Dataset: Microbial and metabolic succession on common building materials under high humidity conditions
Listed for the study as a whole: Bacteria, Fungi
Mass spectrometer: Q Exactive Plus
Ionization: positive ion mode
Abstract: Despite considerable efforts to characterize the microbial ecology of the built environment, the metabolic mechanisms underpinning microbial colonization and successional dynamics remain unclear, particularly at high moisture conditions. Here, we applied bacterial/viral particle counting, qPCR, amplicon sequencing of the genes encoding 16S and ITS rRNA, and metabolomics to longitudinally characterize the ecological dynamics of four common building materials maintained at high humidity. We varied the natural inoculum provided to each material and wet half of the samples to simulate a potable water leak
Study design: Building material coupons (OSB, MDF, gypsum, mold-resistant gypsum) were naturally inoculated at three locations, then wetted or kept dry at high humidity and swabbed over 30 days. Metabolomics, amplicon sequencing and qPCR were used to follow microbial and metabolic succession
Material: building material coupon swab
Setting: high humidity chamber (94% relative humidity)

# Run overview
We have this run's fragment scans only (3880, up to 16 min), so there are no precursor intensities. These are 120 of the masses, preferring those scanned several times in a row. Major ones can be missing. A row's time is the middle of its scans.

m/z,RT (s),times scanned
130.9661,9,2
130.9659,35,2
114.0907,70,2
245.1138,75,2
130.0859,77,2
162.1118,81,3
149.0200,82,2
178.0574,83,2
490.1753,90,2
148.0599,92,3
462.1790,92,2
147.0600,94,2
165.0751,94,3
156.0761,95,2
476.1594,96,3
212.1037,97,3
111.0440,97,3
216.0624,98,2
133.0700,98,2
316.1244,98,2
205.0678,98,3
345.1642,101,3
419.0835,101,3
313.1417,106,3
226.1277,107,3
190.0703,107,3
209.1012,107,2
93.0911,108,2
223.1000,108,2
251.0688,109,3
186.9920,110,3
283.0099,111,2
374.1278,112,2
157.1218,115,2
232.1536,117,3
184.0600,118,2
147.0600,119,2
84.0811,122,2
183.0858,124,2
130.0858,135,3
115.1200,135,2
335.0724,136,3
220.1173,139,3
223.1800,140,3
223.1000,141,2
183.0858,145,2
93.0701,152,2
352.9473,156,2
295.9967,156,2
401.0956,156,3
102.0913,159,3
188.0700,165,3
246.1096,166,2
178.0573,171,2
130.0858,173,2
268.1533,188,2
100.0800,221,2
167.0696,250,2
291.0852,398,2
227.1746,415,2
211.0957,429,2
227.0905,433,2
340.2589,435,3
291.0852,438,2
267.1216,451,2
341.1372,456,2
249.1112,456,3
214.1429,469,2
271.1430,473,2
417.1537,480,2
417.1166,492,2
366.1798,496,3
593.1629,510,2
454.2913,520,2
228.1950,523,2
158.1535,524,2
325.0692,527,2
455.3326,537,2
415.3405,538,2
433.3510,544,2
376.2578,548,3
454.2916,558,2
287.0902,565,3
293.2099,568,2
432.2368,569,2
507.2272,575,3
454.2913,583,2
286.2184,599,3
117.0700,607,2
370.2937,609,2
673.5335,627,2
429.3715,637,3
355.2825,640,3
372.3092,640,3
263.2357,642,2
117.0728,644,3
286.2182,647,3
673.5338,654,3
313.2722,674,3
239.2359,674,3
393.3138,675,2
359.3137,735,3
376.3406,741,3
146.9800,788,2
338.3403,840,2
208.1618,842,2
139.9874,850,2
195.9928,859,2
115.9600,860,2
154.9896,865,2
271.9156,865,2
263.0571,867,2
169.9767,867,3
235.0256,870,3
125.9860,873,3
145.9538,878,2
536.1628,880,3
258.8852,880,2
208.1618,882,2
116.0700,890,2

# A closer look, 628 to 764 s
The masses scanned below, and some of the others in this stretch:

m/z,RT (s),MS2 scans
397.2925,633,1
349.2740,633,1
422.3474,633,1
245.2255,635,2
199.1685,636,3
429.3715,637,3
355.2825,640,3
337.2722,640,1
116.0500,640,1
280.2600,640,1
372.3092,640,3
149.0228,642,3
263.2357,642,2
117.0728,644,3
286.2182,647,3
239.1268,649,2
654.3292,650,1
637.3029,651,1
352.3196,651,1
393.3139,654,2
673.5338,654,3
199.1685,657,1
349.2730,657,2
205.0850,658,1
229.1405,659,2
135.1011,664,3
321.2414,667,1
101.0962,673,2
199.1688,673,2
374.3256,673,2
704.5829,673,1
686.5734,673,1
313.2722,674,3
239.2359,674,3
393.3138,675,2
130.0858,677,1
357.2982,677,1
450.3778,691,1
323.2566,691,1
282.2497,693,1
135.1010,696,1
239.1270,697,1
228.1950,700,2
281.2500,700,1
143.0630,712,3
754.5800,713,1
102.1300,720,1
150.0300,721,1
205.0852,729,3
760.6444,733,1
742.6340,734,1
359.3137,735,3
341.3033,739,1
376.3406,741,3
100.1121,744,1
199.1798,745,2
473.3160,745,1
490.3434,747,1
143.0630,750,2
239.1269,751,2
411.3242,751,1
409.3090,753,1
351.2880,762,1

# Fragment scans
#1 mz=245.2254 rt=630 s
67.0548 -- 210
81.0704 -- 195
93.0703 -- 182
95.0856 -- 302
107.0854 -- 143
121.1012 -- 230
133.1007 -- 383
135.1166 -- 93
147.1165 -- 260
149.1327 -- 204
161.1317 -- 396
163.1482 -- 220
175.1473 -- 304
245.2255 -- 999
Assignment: Ion formula C18H29+; adduct and structure open.
Fragment ions: 67.0548 = C5H7+; 81.0704 = C6H9+; 93.0703 = C7H9+; 95.0856 = C7H11+; 107.0854 = C8H11+; 121.1012 = C9H13+; 133.1007 = C10H13+; 135.1166 = C10H15+; 147.1165 = C11H15+ (C7H14 lost); 149.1327 = C11H17+ (C7H12 lost); 161.1317 = C12H17+ (C6H12 lost); 163.1482 = C12H19+ (C6H10 lost); 175.1473 = C13H19+ (C5H10 lost); 245.2255 = C18H29+ (precursor)

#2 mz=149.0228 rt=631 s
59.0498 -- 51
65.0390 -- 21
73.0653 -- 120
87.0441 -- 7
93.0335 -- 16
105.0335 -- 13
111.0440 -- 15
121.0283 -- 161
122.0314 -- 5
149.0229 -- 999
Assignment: Ion formula C8H5O3+; adduct and structure open.
Fragment ions: 65.0390 = C5H5+ (C3O3 lost); 93.0335 = C6H5O+ (C2O2 lost); 105.0335 = C7H5O+ (CO2 lost); 121.0283 = C7H5O2+ (CO lost); 149.0229 = C8H5O3+ (precursor)

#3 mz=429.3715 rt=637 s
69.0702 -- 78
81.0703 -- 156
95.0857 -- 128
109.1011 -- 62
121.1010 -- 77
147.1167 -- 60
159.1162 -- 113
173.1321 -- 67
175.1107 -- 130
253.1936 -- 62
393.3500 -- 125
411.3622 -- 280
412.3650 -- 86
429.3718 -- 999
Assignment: C29H49O2+; most likely C29H48O2 as [M+H]+. No structure assigned.
Candidates for C29H48O2 [M+H]+, with the chance of each: CCC(CCC(C)C1CCC2C3C(=O)C=C4CC(O)CCC4(C)C3CCC12C)C(C)C, p=0.46; Stigmastane-3,6-dione, CCC(CCC(C)C1CCC2C3CC(=O)C4CC(=O)CCC4(C)C3CCC12C)C(C)C, p=0.08; CCC(CCC(C)C1CCC2C3C(C=O)=C4CC(O)CCC4(C)C3CCC12C)C(C)C, p=0.04; CCC(CCC(C)C1CCC2C3C(=O)C(=O)C4CCCCC4(C)C3CCC12C)C(C)C, p=0.03; none of these, p=0.39
Fragment ions: 69.0702 = C5H9+; 81.0703 = C6H9+; 95.0857 = C7H11+; 109.1011 = C8H13+; 121.1010 = C9H13+; 147.1167 = C11H15+; 159.1162 = C12H15+; 173.1321 = C13H17+; 175.1107 = C12H15O+; 393.3500 = C29H45+ (2 H2O lost); 411.3622 = C29H47O+ (H2O lost); 429.3718 = C29H49O2+ (precursor)

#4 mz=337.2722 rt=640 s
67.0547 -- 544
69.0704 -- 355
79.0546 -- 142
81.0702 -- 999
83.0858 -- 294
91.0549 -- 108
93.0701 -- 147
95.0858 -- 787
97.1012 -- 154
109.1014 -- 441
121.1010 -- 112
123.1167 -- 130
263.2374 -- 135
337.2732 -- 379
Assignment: Ion formula C21H37O3+; adduct and structure open.
Fragment ions: 67.0547 = C5H7+; 69.0704 = C5H9+; 79.0546 = C6H7+; 81.0702 = C6H9+; 83.0858 = C6H11+; 91.0549 = C7H7+; 93.0701 = C7H9+; 95.0858 = C7H11+; 97.1012 = C7H13+; 109.1014 = C8H13+; 121.1010 = C9H13+; 123.1167 = C9H15+; 263.2374 = C18H31O+ (C3H6O2 lost); 337.2732 = C21H37O3+ (precursor)

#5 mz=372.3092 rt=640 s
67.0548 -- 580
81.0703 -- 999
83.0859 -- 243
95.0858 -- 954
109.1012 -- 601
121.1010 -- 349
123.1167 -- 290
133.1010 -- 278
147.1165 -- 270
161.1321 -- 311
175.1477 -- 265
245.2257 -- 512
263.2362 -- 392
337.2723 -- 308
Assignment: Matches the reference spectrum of MG 18:2: C21H38O4, ion [M+NH4]+.
Fragment ions: 81.0703 = C6H9+; 83.0859 = C6H11+; 95.0858 = C7H11+; 109.1012 = C8H13+; 121.1010 = C9H13+; 123.1167 = C9H15+; 133.1010 = C10H13+; 147.1165 = C11H15+; 161.1321 = C12H17+; 175.1477 = C13H19+; 245.2257 = C18H29+; 263.2362 = C18H31O+; 337.2723 = C21H37O3+ (H2O + NH3 lost)

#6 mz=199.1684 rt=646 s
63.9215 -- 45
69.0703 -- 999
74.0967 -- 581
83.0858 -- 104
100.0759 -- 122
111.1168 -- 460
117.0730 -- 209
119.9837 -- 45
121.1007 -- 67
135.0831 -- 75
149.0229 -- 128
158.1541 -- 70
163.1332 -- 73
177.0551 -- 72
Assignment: C12H23O2+; most likely C12H22O2 as [M+H]+. No structure assigned.
Fragment ions: 69.0703 = C5H9+; 83.0858 = C6H11+; 111.1168 = C8H15+ (C4H8O2 lost); 121.1007 = C9H13+

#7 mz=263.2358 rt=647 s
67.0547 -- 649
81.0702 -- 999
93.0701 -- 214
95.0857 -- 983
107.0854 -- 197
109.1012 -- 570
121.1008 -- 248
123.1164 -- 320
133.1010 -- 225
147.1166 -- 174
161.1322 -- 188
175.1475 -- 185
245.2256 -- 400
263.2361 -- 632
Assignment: Ion formula C18H31O+; adduct and structure open.
Fragment ions: 67.0547 = C5H7+; 81.0702 = C6H9+; 93.0701 = C7H9+; 95.0857 = C7H11+; 107.0854 = C8H11+; 109.1012 = C8H13+; 121.1008 = C9H13+; 123.1164 = C9H15+; 133.1010 = C10H13+; 147.1166 = C11H15+; 161.1322 = C12H17+; 175.1475 = C13H19+ (C5H12O lost); 245.2256 = C18H29+ (H2O lost); 263.2361 = C18H31O+ (precursor)

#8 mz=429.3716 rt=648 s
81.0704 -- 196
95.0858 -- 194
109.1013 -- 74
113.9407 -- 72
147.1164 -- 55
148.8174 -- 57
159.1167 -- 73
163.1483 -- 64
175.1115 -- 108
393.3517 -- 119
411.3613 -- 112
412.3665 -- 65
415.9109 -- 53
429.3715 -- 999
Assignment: Ion formula C29H49O2+; adduct and structure open.
Fragment ions: 81.0704 = C6H9+; 95.0858 = C7H11+; 109.1013 = C8H13+; 147.1164 = C11H15+; 159.1167 = C12H15+; 163.1483 = C12H19+; 175.1115 = C12H15O+; 393.3517 = C29H45+ (2 H2O lost); 411.3613 = C29H47O+ (H2O lost); 429.3715 = C29H49O2+ (precursor)

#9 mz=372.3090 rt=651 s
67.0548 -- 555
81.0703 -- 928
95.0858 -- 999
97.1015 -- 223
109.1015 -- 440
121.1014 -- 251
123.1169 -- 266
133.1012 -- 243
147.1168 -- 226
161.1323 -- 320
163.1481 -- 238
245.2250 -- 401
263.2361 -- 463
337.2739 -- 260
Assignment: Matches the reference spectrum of MG 18:2: C21H38O4, ion [M+NH4]+.
Fragment ions: 81.0703 = C6H9+; 95.0858 = C7H11+; 97.1015 = C7H13+; 109.1015 = C8H13+; 121.1014 = C9H13+; 123.1169 = C9H15+; 133.1012 = C10H13+; 147.1168 = C11H15+; 161.1323 = C12H17+; 163.1481 = C12H19+; 263.2361 = C18H31O+; 337.2739 = C21H37O3+ (H2O + NH3 lost)

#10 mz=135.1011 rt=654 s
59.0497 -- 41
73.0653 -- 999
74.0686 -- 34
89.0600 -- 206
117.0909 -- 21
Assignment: Ion formula C6H15O3+; adduct and structure open.
Fragment ions: 59.0497 = C3H7O+ (C3H8O2 lost); 73.0653 = C4H9O+ (C2H6O2 lost); 89.0600 = C4H9O2+ (C2H6O lost)

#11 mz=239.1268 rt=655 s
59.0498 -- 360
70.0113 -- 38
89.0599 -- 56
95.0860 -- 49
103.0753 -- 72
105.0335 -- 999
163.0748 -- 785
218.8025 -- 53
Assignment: C13H19O4+; most likely C13H18O4 as [M+H]+. No structure assigned.
Candidates for C13H18O4 [M+H]+, with the chance of each: 2-[2-(2-methoxyethoxy)ethoxy]-1-phenylethanone, COCCOCCOCC(=O)c1ccccc1, p=0.14; 1-(2-hydroxypropoxy)propan-2-yl benzoate, CC(O)COCC(C)OC(=O)c1ccccc1, p=0.09; none of these, p=0.77
Fragment ions: 59.0498 = C3H7O+; 89.0599 = C4H9O2+; 95.0860 = C7H11+; 103.0753 = C5H11O2+; 105.0335 = C7H5O+; 163.0748 = C10H11O2+ (C3H8O2 lost)

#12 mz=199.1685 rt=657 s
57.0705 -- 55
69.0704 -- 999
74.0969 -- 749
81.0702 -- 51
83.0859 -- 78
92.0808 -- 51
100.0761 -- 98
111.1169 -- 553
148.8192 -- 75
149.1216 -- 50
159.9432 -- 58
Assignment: C12H23O2+; most likely C12H22O2 as [M+H]+. No structure assigned.
Fragment ions: 57.0705 = C4H9+; 69.0704 = C5H9+; 81.0702 = C6H9+; 83.0859 = C6H11+; 111.1169 = C8H15+ (C4H8O2 lost)

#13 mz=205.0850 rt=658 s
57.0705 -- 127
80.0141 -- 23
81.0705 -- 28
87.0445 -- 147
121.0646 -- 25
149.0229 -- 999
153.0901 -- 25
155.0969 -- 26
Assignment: Ion formula C12H13O3+; adduct and structure open.
Fragment ions: 57.0705 = C4H9+; 87.0445 = C4H7O2+; 149.0229 = C8H5O3+ (C4H8 lost)

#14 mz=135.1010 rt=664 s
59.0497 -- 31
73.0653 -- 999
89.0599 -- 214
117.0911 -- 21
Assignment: Ion formula C6H15O3+; adduct and structure open.
Fragment ions: 73.0653 = C4H9O+ (C2H6O2 lost); 89.0599 = C4H9O2+ (C2H6O lost)

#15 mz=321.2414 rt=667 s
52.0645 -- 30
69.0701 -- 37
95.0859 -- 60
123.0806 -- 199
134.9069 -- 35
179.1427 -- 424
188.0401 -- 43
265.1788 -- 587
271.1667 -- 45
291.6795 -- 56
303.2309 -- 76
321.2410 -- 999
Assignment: Ion formula C20H33O3+; adduct and structure open.
Fragment ions: 69.0701 = C5H9+; 95.0859 = C7H11+; 123.0806 = C8H11O+; 179.1427 = C12H19O+; 265.1788 = C16H25O3+ (C4H8 lost); 303.2309 = C20H31O2+ (H2O lost); 321.2410 = C20H33O3+ (precursor)

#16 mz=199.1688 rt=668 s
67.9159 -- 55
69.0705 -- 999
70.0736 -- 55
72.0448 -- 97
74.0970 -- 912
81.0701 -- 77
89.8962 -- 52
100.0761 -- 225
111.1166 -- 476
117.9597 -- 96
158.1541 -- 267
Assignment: C12H23O2+; most likely C12H22O2 as [M+H]+. No structure assigned.
Fragment ions: 69.0705 = C5H9+; 81.0701 = C6H9+; 111.1166 = C8H15+ (C4H8O2 lost)

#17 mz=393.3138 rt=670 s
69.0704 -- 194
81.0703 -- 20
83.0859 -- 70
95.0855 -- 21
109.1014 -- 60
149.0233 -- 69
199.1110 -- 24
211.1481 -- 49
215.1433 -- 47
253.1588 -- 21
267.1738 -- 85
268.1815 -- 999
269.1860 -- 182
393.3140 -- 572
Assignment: Ion formula C28H41O+; adduct and structure open. Class: Steroids and steroid derivatives.
Candidates for C28H40O [M+H]+, with the chance of each: CC(C)C(C)C=CC(C)C1CC=C2C3=C(CCC21C)C1(C)CCC(=O)C=C1CC3 (in silico), p=0.10; none of these, p=0.90
Fragment ions: 69.0704 = C5H9+; 83.0859 = C6H11+; 109.1014 = C8H13+; 211.1481 = C16H19+; 215.1433 = C15H19O+; 267.1738 = C19H23O+; 268.1815 = C19H24O+•; 393.3140 = C28H41O+ (precursor)

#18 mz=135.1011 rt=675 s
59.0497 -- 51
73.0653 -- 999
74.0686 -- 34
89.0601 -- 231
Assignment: Ion formula C6H15O3+; adduct and structure open. Class: Organooxygen compounds.
Fragment ions: 59.0497 = C3H7O+ (C3H8O2 lost); 73.0653 = C4H9O+ (C2H6O2 lost); 89.0601 = C4H9O2+ (C2H6O lost)

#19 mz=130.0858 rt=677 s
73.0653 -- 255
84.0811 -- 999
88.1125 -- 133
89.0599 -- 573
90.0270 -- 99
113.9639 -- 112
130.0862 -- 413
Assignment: Ion formula C6H12NO2+; adduct and structure open.
Fragment ions: 73.0653 = C4H9O+ (C2H3NO lost); 84.0811 = C5H10N+ (CH2O2 lost); 89.0599 = C4H9O2+ (C2H3N lost); 130.0862 = C6H12NO2+ (precursor)

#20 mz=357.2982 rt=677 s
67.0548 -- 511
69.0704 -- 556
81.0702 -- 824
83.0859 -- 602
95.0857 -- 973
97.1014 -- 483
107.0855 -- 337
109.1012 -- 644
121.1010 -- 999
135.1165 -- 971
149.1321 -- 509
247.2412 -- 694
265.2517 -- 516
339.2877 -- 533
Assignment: Lipid MG 18:1 (C21H40O4, [M+H]+); chains and positions are not fixed.
Fragment ions: 67.0548 = C5H7+; 69.0704 = C5H9+; 81.0702 = C6H9+; 83.0859 = C6H11+; 95.0857 = C7H11+; 97.1014 = C7H13+; 107.0855 = C8H11+; 109.1012 = C8H13+; 121.1010 = C9H13+; 135.1165 = C10H15+; 149.1321 = C11H17+; 247.2412 = C18H31+; 265.2517 = C18H33O+ (C3H8O3 lost); 339.2877 = C21H39O3+ (H2O lost)

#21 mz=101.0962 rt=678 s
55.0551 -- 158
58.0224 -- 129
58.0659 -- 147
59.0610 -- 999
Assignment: Best ion formula, uncertain: C6H13O+. A better scan would help confirm this. Some main peaks are unassigned, so the spectrum may be mixed.

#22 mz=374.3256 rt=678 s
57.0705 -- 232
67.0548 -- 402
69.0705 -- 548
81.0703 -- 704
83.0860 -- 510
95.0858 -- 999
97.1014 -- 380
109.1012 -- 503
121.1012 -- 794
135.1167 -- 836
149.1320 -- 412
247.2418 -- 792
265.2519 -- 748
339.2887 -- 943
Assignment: Elutes with scan 20, and the two masses fit one molecule, C21H40O4, as [M+H]+ there and [M+NH4]+ here. Lipid MG 18:1 (C21H40O4, [M+NH4]+), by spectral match.
Fragment ions: 81.0703 = C6H9+; 83.0860 = C6H11+; 95.0858 = C7H11+; 97.1014 = C7H13+; 109.1012 = C8H13+; 121.1012 = C9H13+; 135.1167 = C10H15+; 149.1320 = C11H17+; 247.2418 = C18H31+; 265.2519 = C18H33O+; 339.2887 = C21H39O3+ (H2O + NH3 lost)

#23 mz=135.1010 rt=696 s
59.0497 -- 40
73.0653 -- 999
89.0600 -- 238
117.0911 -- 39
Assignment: Ion formula C6H15O3+; adduct and structure open.
Fragment ions: 73.0653 = C4H9O+ (C2H6O2 lost); 89.0600 = C4H9O2+ (C2H6O lost)

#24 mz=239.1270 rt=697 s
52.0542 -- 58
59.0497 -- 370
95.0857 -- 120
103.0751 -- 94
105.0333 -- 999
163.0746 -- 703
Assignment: C13H19O4+; most likely C13H18O4 as [M+H]+. No structure assigned.
Candidates for C13H18O4 [M+H]+, with the chance of each: 2-[2-(2-methoxyethoxy)ethoxy]-1-phenylethanone, COCCOCCOCC(=O)c1ccccc1, p=0.14; 1-(2-hydroxypropoxy)propan-2-yl benzoate, CC(O)COCC(C)OC(=O)c1ccccc1, p=0.09; none of these, p=0.77
Fragment ions: 59.0497 = C3H7O+; 95.0857 = C7H11+; 103.0751 = C5H11O2+; 105.0333 = C7H5O+; 163.0746 = C10H11O2+ (C3H8O2 lost)

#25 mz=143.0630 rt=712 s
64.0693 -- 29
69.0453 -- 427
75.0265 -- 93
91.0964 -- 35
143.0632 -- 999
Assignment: C6H11N2S+; most likely C6H10N2S as [M+H]+. No structure assigned.
Candidates for C6H10N2S [M+H]+, with the chance of each: 2-pyrazol-1-ylpropane-2-thiol, CC(C)(S)n1cccn1, p=0.08; 3-imidazol-1-ylpropane-1-thiol, SCCCn1ccnc1, p=0.05; 1-imidazol-1-ylpropane-2-thiol, CC(S)Cn1ccnc1, p=0.05; 2-imidazol-1-ylpropane-2-thiol, CC(C)(S)n1ccnc1, p=0.04; none of these, p=0.78
Fragment ions: 69.0453 = C3H5N2+ (C3H6S lost); 75.0265 = C3H7S+ (C3H4N2 lost); 143.0632 = C6H11N2S+ (precursor)

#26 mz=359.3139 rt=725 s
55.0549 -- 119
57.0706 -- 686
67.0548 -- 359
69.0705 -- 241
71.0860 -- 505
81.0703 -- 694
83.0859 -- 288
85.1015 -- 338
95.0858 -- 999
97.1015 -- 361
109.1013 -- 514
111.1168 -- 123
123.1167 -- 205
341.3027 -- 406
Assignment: C21H42O4, seen as [M+H]+: MG 18:0.
Fragment ions: 55.0549 = C4H7+; 57.0706 = C4H9+; 67.0548 = C5H7+; 69.0705 = C5H9+; 71.0860 = C5H11+; 81.0703 = C6H9+; 83.0859 = C6H11+; 85.1015 = C6H13+; 95.0858 = C7H11+; 97.1015 = C7H13+; 109.1013 = C8H13+; 111.1168 = C8H15+; 123.1167 = C9H15+

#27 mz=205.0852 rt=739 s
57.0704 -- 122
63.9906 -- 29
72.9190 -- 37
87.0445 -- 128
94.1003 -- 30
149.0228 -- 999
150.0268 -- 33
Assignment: Ion formula C12H13O3+; adduct and structure open.
Fragment ions: 57.0704 = C4H9+; 87.0445 = C4H7O2+; 149.0228 = C8H5O3+ (C4H8 lost)

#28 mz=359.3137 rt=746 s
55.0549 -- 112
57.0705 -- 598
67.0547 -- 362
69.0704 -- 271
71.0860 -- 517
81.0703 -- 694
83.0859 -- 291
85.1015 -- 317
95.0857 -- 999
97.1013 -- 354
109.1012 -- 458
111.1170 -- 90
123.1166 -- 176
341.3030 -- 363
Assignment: [M+H]+ of MG 18:0, C21H42O4; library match, given at the level the spectrum supports.
Fragment ions: 55.0549 = C4H7+; 57.0705 = C4H9+; 67.0547 = C5H7+; 69.0704 = C5H9+; 71.0860 = C5H11+; 81.0703 = C6H9+; 83.0859 = C6H11+; 85.1015 = C6H13+; 95.0857 = C7H11+; 97.1013 = C7H13+; 109.1012 = C8H13+; 111.1170 = C8H15+; 123.1166 = C9H15+

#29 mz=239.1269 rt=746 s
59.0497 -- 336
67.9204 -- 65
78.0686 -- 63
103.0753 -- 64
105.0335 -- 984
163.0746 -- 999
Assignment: C13H19O4+; most likely C13H18O4 as [M+H]+. No structure assigned.
Candidates for C13H18O4 [M+H]+, with the chance of each: 2-[2-(2-methoxyethoxy)ethoxy]-1-phenylethanone, COCCOCCOCC(=O)c1ccccc1, p=0.14; 1-(2-hydroxypropoxy)propan-2-yl benzoate, CC(O)COCC(C)OC(=O)c1ccccc1, p=0.09; none of these, p=0.77
Fragment ions: 59.0497 = C3H7O+; 103.0753 = C5H11O2+; 105.0335 = C7H5O+; 163.0746 = C10H11O2+ (C3H8O2 lost)

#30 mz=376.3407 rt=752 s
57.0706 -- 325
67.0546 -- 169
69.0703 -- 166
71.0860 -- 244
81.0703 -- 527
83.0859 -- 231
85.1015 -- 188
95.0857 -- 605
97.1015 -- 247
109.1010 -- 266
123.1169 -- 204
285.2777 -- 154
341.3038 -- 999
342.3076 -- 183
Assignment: Level 3: C21H42O4 | [M+NH4]+ | MG 18:0 or isomer.
Fragment ions: 71.0860 = C5H11+; 81.0703 = C6H9+; 83.0859 = C6H11+; 85.1015 = C6H13+; 95.0857 = C7H11+; 97.1015 = C7H13+; 109.1010 = C8H13+; 123.1169 = C9H15+; 285.2777 = C18H37O2+ (C3H9NO2 lost); 341.3038 = C21H41O3+ (H2O + NH3 lost)

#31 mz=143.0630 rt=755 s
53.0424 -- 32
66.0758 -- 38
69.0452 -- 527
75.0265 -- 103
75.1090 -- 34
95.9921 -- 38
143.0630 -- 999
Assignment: C6H11N2S+; most likely C6H10N2S as [M+H]+. No structure assigned.
Fragment ions: 69.0452 = C3H5N2+ (C3H6S lost); 75.0265 = C3H7S+ (C3H4N2 lost); 143.0630 = C6H11N2S+ (precursor)

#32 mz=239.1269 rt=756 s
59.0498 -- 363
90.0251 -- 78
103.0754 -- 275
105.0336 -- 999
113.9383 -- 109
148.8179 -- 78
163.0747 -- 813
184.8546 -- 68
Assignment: C13H19O4+; most likely C13H18O4 as [M+H]+. No structure assigned.
Candidates for C13H18O4 [M+H]+, with the chance of each: 2-[2-(2-methoxyethoxy)ethoxy]-1-phenylethanone, COCCOCCOCC(=O)c1ccccc1, p=0.14; 1-(2-hydroxypropoxy)propan-2-yl benzoate, CC(O)COCC(C)OC(=O)c1ccccc1, p=0.09; none of these, p=0.77
Fragment ions: 59.0498 = C3H7O+; 103.0754 = C5H11O2+; 105.0336 = C7H5O+; 163.0747 = C10H11O2+ (C3H8O2 lost)

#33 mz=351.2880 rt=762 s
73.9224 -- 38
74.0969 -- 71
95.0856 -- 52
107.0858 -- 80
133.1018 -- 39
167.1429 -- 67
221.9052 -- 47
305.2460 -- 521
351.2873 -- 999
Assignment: Best ion formula, uncertain: C22H39O3+.
Candidates for C22H38O3 [M+H]+, with the chance of each: CCOC1(OC)CCC2C3CCC4(O)CCCCC4(C)C3CCC21C, p=0.07; ethyl 7-[(1R,2S)-2-octyl-5-oxocyclopentyl]hept-2-enoate, CCCCCCCCC1CCC(=O)C1CCCCC=CC(=O)OCC, p=0.06; CCOC(=O)C1(CCCCCCCCCCCCC2(C=O)CC2)CC1, p=0.04; C=C1CCC(C(C)C)C2C1C1CC(C)C(OCC)CCC(C)(O)C2O1 (in silico), p=0.04; none of these, p=0.79
Fragment ions: 95.0856 = C7H11+; 107.0858 = C8H11+; 133.1018 = C10H13+; 167.1429 = C11H19O+; 305.2460 = C20H33O2+ (C2H6O lost); 351.2873 = C22H39O3+ (precursor)

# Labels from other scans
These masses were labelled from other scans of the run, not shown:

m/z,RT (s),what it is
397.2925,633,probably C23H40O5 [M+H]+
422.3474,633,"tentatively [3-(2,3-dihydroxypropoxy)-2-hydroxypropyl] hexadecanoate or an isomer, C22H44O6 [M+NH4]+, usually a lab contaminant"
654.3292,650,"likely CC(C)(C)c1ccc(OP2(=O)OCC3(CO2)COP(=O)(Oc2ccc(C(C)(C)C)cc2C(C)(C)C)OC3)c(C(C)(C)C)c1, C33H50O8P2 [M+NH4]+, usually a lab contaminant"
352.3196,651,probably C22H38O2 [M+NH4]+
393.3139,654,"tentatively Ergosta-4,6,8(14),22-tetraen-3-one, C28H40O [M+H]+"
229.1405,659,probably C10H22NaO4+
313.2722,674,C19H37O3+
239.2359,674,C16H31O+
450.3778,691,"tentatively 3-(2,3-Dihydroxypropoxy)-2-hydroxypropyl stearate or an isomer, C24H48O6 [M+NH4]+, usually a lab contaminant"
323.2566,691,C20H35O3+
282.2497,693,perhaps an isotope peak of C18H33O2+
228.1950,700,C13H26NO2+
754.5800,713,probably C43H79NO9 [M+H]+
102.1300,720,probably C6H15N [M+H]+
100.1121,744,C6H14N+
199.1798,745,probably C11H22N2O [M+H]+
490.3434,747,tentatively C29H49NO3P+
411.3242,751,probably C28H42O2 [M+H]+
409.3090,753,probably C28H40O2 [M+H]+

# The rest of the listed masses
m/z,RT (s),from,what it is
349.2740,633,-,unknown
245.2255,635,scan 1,C18H29+
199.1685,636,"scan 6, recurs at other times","probably C12H22O2 [M+H]+ (perhaps background, or a peak's tail)"
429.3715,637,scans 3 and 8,probably C29H48O2 [M+H]+
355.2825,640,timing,probably [M+H]+ of the molecule that gives 372.3092 (putatively MG 18:2)
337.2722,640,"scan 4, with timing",probably [M+H-H2O]+ of the molecule that gives 372.3092 (putatively MG 18:2)
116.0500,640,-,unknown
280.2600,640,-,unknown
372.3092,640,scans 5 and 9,"putatively MG 18:2, C21H38O4 [M+NH4]+"
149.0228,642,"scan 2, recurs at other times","C8H5O3+ (perhaps background, or a peak's tail)"
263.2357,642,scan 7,C18H31O+
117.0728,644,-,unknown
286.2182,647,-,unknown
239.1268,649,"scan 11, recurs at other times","probably C13H18O4 [M+H]+ (perhaps background, or a peak's tail)"
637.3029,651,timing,"probably [M+H]+ of the molecule that gives 654.3292 (C33H50O8P2), usually a lab contaminant"
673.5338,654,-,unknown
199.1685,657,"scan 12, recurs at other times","probably C12H22O2 [M+H]+ (perhaps background, or a peak's tail)"
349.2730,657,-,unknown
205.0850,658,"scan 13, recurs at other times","C12H13O3+ (perhaps background, or a peak's tail)"
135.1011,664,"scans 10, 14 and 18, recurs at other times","C6H15O3+ (perhaps background, or a peak's tail)"
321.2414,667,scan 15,C20H33O3+
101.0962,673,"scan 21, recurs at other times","tentatively C6H13O+ (the spectrum may be mixed) (perhaps background, or a peak's tail)"
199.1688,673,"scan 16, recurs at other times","probably C12H22O2 [M+H]+ (perhaps background, or a peak's tail)"
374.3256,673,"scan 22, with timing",probably [M+NH4]+ of the molecule that gives 357.2982 (MG 18:1)
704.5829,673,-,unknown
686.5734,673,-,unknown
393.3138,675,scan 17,C28H41O+
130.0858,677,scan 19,C6H12NO2+
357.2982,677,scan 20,"MG 18:1, C21H40O4 [M+H]+"
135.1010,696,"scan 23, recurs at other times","C6H15O3+ (perhaps background, or a peak's tail)"
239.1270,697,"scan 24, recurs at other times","probably C13H18O4 [M+H]+ (perhaps background, or a peak's tail)"
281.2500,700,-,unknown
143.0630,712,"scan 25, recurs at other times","probably C6H10N2S [M+H]+ (perhaps background, or a peak's tail)"
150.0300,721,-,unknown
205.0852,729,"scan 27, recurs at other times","C12H13O3+ (perhaps background, or a peak's tail)"
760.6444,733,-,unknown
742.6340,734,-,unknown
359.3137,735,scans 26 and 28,"putatively MG 18:0, C21H42O4 [M+H]+"
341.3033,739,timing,probably [M+H-H2O]+ of the molecule that gives 359.3137 (putatively MG 18:0)
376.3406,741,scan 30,"tentatively MG 18:0 or an isomer, C21H42O4 [M+NH4]+"
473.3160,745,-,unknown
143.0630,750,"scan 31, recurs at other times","probably C6H10N2S [M+H]+ (perhaps background, or a peak's tail)"
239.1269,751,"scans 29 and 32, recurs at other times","probably C13H18O4 [M+H]+ (perhaps background, or a peak's tail)"
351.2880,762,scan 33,tentatively C22H39O3+

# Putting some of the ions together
- At 640 s, 3 masses probably come from one molecule, putatively MG 18:2 (C21H38O4): 372.3092 [M+NH4]+, 355.2825 [M+H]+ and 337.2722 [M+H-H2O]+.
- At 650 s, 2 masses probably come from one molecule, likely CC(C)(C)c1ccc(OP2(=O)OCC3(CO2)COP(=O)(Oc2ccc(C(C)(C)C)cc2C(C)(C)C)OC3)c(C(C)(C)C)c1 (C33H50O8P2), usually a lab contaminant: 654.3292 [M+NH4]+ and 637.3029 [M+H]+.
- At 677 s, 2 masses probably come from one molecule, MG 18:1 (C21H40O4): 357.2982 [M+H]+ and 374.3256 [M+NH4]+.
- At 735 s, 2 masses probably come from one molecule, putatively MG 18:0 (C21H42O4): 359.3137 [M+H]+ and 341.3033 [M+H-H2O]+.